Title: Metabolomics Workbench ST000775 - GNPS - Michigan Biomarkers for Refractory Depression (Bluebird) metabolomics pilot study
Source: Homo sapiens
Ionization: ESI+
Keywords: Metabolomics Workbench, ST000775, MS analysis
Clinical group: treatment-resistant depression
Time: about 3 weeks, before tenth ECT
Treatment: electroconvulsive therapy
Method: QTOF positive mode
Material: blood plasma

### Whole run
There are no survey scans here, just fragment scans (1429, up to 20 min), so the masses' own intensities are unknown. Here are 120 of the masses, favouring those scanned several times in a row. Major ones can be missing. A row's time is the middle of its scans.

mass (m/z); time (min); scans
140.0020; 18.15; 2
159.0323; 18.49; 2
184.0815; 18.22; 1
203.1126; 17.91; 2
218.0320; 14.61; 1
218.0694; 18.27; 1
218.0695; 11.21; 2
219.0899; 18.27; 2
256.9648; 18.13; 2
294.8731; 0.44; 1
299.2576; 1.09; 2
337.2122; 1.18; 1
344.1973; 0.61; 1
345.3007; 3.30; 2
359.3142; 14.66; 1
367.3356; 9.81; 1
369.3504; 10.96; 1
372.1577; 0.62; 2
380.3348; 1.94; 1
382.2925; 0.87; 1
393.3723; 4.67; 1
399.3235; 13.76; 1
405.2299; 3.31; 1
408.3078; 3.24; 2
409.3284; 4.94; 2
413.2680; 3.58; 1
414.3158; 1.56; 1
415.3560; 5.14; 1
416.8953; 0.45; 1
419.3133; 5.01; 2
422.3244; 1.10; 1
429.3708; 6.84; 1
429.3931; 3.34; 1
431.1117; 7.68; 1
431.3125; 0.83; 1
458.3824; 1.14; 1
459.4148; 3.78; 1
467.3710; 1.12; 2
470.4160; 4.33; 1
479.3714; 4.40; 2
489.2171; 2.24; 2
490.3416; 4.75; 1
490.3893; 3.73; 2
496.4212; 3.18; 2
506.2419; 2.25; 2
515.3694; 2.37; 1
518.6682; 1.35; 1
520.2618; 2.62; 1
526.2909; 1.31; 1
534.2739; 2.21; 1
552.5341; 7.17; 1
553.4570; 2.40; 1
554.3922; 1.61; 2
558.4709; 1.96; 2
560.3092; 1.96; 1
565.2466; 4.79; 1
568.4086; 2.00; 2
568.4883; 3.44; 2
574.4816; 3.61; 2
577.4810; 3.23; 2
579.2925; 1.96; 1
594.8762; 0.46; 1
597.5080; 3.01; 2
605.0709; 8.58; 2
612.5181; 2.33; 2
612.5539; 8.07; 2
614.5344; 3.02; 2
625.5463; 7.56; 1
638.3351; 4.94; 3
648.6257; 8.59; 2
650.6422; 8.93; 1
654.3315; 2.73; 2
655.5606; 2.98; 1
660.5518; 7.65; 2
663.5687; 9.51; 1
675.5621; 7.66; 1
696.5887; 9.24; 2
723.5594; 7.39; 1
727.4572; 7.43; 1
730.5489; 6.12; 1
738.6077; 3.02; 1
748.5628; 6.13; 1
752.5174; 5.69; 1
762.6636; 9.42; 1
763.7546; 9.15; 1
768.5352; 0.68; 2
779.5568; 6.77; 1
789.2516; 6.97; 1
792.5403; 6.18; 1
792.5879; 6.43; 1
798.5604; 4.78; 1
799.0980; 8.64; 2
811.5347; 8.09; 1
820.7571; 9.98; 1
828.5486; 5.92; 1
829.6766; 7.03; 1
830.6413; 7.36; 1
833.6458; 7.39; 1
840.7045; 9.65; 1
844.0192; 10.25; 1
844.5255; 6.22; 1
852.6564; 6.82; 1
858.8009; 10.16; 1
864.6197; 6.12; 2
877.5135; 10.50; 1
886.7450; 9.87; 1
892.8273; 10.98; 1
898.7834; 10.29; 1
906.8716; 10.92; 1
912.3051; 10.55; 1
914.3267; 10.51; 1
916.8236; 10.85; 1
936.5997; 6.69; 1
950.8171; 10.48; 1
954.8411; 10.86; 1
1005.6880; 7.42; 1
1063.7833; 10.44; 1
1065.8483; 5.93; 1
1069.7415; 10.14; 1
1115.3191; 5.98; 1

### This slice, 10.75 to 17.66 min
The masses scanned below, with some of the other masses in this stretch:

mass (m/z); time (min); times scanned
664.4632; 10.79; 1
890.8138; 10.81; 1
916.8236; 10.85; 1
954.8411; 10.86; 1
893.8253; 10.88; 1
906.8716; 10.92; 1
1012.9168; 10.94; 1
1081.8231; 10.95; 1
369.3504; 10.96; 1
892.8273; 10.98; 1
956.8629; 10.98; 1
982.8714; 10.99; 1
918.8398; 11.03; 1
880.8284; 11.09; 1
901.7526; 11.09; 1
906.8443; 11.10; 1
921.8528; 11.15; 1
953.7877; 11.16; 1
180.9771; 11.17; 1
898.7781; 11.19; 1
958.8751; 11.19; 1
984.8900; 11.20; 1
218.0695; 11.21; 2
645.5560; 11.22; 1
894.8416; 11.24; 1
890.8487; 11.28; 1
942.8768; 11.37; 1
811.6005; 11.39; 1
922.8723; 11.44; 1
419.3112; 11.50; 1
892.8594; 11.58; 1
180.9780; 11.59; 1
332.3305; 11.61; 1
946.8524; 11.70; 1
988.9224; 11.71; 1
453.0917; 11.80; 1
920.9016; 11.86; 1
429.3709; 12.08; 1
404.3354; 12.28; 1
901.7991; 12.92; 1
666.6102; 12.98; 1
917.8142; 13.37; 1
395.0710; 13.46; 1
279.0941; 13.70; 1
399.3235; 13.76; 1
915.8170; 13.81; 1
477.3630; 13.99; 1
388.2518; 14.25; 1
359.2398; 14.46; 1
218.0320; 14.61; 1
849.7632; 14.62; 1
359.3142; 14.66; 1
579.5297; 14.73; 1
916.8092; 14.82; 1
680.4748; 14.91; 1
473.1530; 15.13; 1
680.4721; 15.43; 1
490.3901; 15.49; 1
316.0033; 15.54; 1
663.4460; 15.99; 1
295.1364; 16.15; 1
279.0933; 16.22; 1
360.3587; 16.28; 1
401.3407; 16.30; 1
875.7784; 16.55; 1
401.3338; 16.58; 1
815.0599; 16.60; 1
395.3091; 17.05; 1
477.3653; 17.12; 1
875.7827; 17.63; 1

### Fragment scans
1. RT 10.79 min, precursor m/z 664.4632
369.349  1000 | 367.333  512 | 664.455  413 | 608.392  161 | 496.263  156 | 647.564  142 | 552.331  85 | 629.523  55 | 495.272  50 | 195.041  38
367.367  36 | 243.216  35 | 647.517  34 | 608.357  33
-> Ion formula probably C34H66NO11+. The call may need more than this one scan.

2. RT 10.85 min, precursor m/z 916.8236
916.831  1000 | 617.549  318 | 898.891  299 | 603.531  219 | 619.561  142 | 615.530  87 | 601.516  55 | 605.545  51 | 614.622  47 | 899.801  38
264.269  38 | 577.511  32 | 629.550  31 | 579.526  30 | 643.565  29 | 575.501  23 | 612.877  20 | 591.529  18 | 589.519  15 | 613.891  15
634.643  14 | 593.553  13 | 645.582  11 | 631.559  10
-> Tentative: TG 55:3 (C58H106O6, [M+NH4]+). Only the total of carbons and double bonds is known. Class: triacylglycerol.
Fragment ions: m/z 589.519 C38H69O4+; m/z 593.553 C38H73O4+; m/z 617.549 C40H73O4+; m/z 629.550 C41H73O4+; m/z 643.565 C42H75O4+; m/z 916.831 precursor

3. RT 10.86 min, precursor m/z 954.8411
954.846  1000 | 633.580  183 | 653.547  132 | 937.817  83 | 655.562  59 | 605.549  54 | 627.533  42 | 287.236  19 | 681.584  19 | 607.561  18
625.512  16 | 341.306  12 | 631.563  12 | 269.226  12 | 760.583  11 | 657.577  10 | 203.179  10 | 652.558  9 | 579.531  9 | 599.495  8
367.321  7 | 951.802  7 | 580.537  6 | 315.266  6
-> The ion is C61H112NO6+. Estimated probability 1.00. Likely class: Glycerolipids.
Fragment ions: m/z 203.179 C15H23+; m/z 269.226 C20H29+; m/z 287.236 C20H31O+; m/z 341.306 C21H41O3+; m/z 605.549 C39H73O4+; m/z 627.533 C41H71O4+; m/z 633.580 C41H77O4+; m/z 681.584 C45H77O4+; m/z 954.846 precursor

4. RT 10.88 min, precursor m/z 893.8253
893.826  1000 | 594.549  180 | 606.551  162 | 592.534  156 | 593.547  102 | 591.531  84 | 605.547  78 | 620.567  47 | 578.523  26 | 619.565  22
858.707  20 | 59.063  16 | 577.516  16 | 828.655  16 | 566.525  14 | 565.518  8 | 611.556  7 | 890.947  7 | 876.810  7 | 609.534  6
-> Ion formula probably C55H109N2O6+. This ion alone may not settle the call. Estimated probability 0.55.
Fragment ions: m/z 565.518 C36H69O4+; m/z 577.516 C32H69N2O6+; m/z 591.531 C33H71N2O6+; m/z 592.534 C37H70NO4+; m/z 594.549 C37H72NO4+; m/z 605.547 C34H73N2O6+; m/z 606.551 C38H72NO4+; m/z 620.567 C39H74NO4+; m/z 893.826 precursor

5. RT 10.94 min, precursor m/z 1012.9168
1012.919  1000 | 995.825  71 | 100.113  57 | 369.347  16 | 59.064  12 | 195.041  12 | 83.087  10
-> Small ions: 100.113 C6H14N+, 83.087 C6H11+. Formula: undetermined. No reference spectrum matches.

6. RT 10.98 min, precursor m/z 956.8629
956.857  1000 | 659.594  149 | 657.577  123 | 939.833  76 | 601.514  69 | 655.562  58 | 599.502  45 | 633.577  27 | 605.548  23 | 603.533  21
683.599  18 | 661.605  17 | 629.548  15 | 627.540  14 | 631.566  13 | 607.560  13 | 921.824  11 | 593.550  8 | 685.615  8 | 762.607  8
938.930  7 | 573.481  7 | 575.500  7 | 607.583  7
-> The ion is best explained as C61H114NO6+.
Fragment ions: m/z 593.550 C38H73O4+; m/z 599.502 C39H67O4+; m/z 603.533 C39H71O4+; m/z 605.548 C39H73O4+; m/z 607.583 C43H75O+; m/z 627.540 C41H71O4+; m/z 629.548 C41H73O4+; m/z 631.566 C41H75O4+; m/z 661.605 C42H79NO4+•; m/z 683.599 C45H79O4+; m/z 685.615 C45H81O4+; m/z 921.824 C61H109O5+ (H2O + NH3 lost); m/z 956.857 precursor

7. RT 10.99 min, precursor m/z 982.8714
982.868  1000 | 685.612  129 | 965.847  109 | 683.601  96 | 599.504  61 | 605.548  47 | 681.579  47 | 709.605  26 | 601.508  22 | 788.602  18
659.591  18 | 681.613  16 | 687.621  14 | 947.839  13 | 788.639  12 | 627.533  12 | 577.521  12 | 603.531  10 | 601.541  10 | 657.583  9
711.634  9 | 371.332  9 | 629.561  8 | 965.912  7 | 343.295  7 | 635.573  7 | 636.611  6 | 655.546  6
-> The ion is best explained as C63H116NO6+.
Fragment ions: m/z 371.332 C26H43O+; m/z 577.521 C37H69O4+; m/z 599.504 C39H67O4+; m/z 601.508 C38H67NO4+•; m/z 601.541 C36H73O6+; m/z 627.533 C41H71O4+; m/z 636.611 C44H78NO+; m/z 657.583 C43H77O4+; m/z 681.579 C45H77O4+; m/z 683.601 C45H79O4+; m/z 685.612 C45H81O4+; m/z 687.621 C44H81NO4+•; m/z 709.605 C46H79NO4+•; m/z 711.634 C47H83O4+

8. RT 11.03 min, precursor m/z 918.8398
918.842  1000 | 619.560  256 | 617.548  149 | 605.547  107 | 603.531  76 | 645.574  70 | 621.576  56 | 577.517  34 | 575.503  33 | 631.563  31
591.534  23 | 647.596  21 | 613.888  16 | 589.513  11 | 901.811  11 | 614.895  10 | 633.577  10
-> Ion formula probably C58H110NO6+. What was isolated is the M+2 isotope of that ion.

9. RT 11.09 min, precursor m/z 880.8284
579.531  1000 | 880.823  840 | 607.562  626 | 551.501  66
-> [M+NH4]+ of TG 52:0, C55H106O6 (rule-based lipid annotation).
Fragment ions: m/z 551.501 C35H67O4+

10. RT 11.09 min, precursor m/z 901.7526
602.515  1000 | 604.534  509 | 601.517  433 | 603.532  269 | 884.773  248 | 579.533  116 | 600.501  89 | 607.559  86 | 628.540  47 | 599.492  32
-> Appears at about the same time as scan 9, and together they fit one molecule, C55H106O6, as [M+NH4]+ there and [M+K]+ here. So this ion is probably C55H106KO6+.

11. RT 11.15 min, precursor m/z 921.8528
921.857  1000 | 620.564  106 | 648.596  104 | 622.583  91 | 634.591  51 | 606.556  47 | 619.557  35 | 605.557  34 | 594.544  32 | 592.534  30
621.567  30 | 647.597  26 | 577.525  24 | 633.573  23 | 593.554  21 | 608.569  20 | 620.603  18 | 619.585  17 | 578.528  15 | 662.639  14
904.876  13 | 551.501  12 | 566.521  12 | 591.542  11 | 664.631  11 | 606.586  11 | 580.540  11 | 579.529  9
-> The ion is C57H113N2O6+. This ion alone may not settle the call. Estimated probability 0.90.
Fragment ions: m/z 592.534 C37H70NO4+; m/z 593.554 C38H73O4+; m/z 594.544 C37H72NO4+; m/z 606.586 C39H76NO3+; m/z 619.557 C39H73NO4+•; m/z 620.564 C39H74NO4+; m/z 620.603 C40H78NO3+; m/z 633.573 C40H75NO4+•; m/z 648.596 C41H78NO4+; m/z 921.857 precursor

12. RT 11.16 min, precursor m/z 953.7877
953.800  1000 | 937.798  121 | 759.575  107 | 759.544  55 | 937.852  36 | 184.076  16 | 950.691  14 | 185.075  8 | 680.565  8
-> The ion is C59H110KO6+. This ion alone may not settle the call.

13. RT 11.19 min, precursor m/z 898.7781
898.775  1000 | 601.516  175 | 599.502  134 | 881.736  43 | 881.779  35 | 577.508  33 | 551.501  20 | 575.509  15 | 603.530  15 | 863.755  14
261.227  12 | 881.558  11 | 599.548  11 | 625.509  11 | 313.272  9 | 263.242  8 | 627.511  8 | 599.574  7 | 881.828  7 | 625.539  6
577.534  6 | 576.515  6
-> triacylglycerol; TG 54:5; C57H100O6; [M+NH4]+.
Fragment ions: m/z 577.508 C36H67NO4+•; m/z 599.502 C39H67O4+; m/z 599.574 C41H75O2+; m/z 863.755 C57H99O5+ (H2O + NH3 lost)

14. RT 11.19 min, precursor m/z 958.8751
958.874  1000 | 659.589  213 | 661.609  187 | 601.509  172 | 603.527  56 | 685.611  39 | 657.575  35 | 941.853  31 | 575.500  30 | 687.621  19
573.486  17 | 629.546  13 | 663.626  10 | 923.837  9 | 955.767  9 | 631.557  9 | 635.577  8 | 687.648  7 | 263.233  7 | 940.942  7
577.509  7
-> Formula only (level 4): ion C61H116NO6+; adduct uncertain.
Fragment ions: m/z 573.486 C37H65O4+; m/z 601.509 C38H67NO4+•; m/z 603.527 C38H69NO4+•; m/z 657.575 C42H75NO4+•; m/z 659.589 C42H77NO4+•; m/z 663.626 C43H83O4+; m/z 685.611 C45H81O4+; m/z 941.853 C61H113O6+ (NH3 lost); m/z 958.874 precursor

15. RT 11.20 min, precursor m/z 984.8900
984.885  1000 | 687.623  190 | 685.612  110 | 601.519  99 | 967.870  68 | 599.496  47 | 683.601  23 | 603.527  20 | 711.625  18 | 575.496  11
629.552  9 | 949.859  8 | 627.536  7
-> Mass differences fit NH3 to 967.870. Formula: undetermined. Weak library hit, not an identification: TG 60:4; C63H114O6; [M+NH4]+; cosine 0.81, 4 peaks.

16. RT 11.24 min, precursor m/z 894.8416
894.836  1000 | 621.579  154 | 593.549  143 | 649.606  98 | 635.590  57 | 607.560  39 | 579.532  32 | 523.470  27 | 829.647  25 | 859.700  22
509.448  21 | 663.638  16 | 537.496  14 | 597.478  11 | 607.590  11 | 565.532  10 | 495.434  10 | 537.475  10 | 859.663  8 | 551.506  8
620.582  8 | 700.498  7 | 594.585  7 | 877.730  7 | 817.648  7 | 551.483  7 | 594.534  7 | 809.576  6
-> Formula only (level 4): ion C56H112NO6+; adduct uncertain.
Fragment ions: m/z 551.506 C35H67O4+; m/z 579.532 C37H71O4+; m/z 593.549 C38H73O4+; m/z 594.585 C38H76NO3+; m/z 621.579 C40H77O4+

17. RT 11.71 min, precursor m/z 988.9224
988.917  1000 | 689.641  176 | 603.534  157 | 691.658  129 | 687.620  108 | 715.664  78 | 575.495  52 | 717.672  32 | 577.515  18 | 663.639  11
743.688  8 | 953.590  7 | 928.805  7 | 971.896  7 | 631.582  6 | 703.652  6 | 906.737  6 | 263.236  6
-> Precursor ion composition C63H122NO6+; no structure assigned.
Fragment ions: m/z 575.495 C36H65NO4+•; m/z 603.534 C39H71O4+; m/z 687.620 C44H81NO4+•; m/z 691.658 C45H87O4+; m/z 715.664 C47H87O4+

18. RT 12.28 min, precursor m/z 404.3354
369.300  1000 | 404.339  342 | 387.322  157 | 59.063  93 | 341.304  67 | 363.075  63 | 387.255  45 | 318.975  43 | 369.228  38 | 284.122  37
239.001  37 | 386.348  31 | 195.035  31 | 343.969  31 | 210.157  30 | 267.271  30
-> Mass differences fit H2O + NH3 to 369.300. Formula candidates: C22H46NO5+ 0.08. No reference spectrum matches.

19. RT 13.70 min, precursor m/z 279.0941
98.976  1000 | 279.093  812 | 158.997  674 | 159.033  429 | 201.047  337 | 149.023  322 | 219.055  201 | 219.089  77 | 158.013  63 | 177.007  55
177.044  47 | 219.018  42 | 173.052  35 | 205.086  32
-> The ion is C18H16OP+. Much of the strong signal is not assigned to this ion.

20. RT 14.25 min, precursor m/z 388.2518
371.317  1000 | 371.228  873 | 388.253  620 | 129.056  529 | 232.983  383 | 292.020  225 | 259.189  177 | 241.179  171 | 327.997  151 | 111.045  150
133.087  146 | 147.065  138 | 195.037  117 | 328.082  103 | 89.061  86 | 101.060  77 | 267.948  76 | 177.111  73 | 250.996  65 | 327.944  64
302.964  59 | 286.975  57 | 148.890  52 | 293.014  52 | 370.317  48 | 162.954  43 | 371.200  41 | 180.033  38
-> Ion formula probably C16H38NO9+.

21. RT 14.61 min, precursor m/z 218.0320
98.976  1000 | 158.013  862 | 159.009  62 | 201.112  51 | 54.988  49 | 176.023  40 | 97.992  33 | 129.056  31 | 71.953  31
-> Likely calcium adduct ion: CaC6H12NO5+. Estimated probability 0.62.

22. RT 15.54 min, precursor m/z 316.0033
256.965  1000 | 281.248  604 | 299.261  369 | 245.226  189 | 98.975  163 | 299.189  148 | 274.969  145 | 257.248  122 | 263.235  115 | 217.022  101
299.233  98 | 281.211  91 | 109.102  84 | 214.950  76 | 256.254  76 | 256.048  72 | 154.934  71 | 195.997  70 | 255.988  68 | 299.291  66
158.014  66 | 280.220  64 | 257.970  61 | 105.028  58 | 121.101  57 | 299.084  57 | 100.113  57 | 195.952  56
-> Small ions: 109.102 C8H13+, 100.113 C6H14N+. Formula: undetermined. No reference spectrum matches.

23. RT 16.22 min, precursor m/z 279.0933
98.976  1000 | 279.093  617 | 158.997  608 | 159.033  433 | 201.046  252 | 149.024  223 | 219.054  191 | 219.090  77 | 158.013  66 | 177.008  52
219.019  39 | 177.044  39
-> The ion is C18H16OP+. Much of the strong signal is not assigned to this ion.

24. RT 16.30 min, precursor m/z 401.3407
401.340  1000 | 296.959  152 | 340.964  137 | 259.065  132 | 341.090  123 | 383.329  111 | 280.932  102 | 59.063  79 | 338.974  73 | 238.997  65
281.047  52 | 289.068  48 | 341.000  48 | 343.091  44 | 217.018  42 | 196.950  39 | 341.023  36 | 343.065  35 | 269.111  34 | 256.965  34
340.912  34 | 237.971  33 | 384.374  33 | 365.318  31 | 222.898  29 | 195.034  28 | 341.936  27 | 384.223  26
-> Ion formula probably C27H45O2+.

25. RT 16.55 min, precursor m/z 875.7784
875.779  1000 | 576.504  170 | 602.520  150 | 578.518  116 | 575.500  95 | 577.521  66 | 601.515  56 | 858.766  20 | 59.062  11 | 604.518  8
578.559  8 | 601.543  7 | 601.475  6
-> Level 4: C54H99NO6 | [M+NH4]+.
Fragment ions: m/z 575.500 C32H67N2O6+; m/z 577.521 C37H69O4+; m/z 578.518 C36H68NO4+; m/z 601.515 C34H69N2O6+; m/z 601.543 C36H73O6+; m/z 602.520 C38H68NO4+; m/z 875.779 precursor

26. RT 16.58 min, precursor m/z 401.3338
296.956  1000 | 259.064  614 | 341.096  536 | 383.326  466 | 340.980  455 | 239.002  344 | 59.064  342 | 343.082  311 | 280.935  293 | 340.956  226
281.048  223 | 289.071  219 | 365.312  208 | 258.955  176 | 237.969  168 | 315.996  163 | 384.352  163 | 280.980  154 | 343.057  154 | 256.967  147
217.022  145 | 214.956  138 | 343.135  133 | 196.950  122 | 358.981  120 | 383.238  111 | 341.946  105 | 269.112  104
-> Mass differences fit H2O to 383.326. Formula: undetermined. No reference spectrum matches.

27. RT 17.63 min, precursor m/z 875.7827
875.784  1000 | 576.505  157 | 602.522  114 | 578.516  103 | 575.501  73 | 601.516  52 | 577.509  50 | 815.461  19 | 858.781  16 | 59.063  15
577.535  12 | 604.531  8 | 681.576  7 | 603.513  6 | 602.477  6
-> Formula only (level 4): C54H99NO6, [M+NH4]+.
Fragment ions: m/z 575.501 C32H67N2O6+; m/z 577.535 C36H69N2O3+; m/z 578.516 C36H68NO4+; m/z 601.516 C34H69N2O6+; m/z 604.531 C38H70NO4+; m/z 681.576 C40H77N2O6+; m/z 858.781 C54H102N2O5+•; m/z 875.784 precursor

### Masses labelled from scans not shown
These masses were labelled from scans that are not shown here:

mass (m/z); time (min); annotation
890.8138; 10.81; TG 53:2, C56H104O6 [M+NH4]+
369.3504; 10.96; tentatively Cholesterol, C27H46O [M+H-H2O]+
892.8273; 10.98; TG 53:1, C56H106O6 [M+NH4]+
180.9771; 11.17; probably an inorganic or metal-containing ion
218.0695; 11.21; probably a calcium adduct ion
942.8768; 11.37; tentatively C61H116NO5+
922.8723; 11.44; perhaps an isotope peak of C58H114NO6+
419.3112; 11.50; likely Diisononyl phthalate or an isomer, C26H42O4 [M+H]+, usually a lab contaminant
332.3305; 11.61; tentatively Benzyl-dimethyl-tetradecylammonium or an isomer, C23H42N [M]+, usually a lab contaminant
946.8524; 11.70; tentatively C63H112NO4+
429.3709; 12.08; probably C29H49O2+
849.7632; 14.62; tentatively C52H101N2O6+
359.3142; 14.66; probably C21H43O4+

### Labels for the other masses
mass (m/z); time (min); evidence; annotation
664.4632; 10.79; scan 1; tentatively C34H66NO11+
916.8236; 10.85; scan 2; tentatively TG 55:3 or an isomer, C58H106O6 [M+NH4]+
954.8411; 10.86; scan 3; C61H112NO6+
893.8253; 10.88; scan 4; tentatively C55H109N2O6+
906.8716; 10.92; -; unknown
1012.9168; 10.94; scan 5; unknown
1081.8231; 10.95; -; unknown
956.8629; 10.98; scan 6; C61H114NO6+
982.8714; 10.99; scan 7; C63H116NO6+
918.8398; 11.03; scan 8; perhaps an isotope peak of C58H110NO6+
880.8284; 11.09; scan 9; TG 52:0, C55H106O6 [M+NH4]+
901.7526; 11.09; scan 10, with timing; probably [M+K]+ of the molecule that gives 880.8284 (TG 52:0)
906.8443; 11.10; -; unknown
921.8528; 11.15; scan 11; probably C57H113N2O6+
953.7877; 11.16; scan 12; probably C59H110KO6+
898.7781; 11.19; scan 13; TG 54:5, C57H100O6 [M+NH4]+
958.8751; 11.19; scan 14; C61H116NO6+
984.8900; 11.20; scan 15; unknown
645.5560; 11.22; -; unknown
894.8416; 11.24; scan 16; C56H112NO6+
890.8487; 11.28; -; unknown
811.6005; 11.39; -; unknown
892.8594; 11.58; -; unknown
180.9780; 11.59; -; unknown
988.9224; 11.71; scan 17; C63H122NO6+
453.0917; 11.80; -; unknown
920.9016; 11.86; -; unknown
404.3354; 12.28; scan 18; unknown
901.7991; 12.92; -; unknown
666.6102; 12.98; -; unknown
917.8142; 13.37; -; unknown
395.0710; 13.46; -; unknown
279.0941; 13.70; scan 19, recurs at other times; probably C18H16OP+ (the spectrum may be mixed) (perhaps background, or a peak's tail)
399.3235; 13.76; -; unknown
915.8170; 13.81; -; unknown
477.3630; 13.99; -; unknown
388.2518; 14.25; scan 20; tentatively C16H38NO9+
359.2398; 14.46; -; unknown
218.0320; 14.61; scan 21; probably a calcium adduct ion
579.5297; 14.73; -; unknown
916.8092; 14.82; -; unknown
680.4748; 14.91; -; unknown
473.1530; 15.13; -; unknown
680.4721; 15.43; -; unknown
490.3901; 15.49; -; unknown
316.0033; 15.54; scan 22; unknown
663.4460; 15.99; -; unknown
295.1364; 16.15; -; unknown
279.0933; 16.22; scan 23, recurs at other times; probably C18H16OP+ (the spectrum may be mixed) (perhaps background, or a peak's tail)
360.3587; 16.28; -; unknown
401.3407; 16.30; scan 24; tentatively C27H45O2+
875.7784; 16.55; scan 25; probably C54H99NO6 [M+NH4]+
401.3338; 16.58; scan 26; unknown
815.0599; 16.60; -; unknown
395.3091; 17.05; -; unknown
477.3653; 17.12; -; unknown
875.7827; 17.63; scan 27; probably C54H99NO6 [M+NH4]+

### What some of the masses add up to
- At 11.09 min, 2 masses probably come from one molecule, TG 52:0 (C55H106O6): 880.8284 [M+NH4]+ and 901.7526 [M+K]+.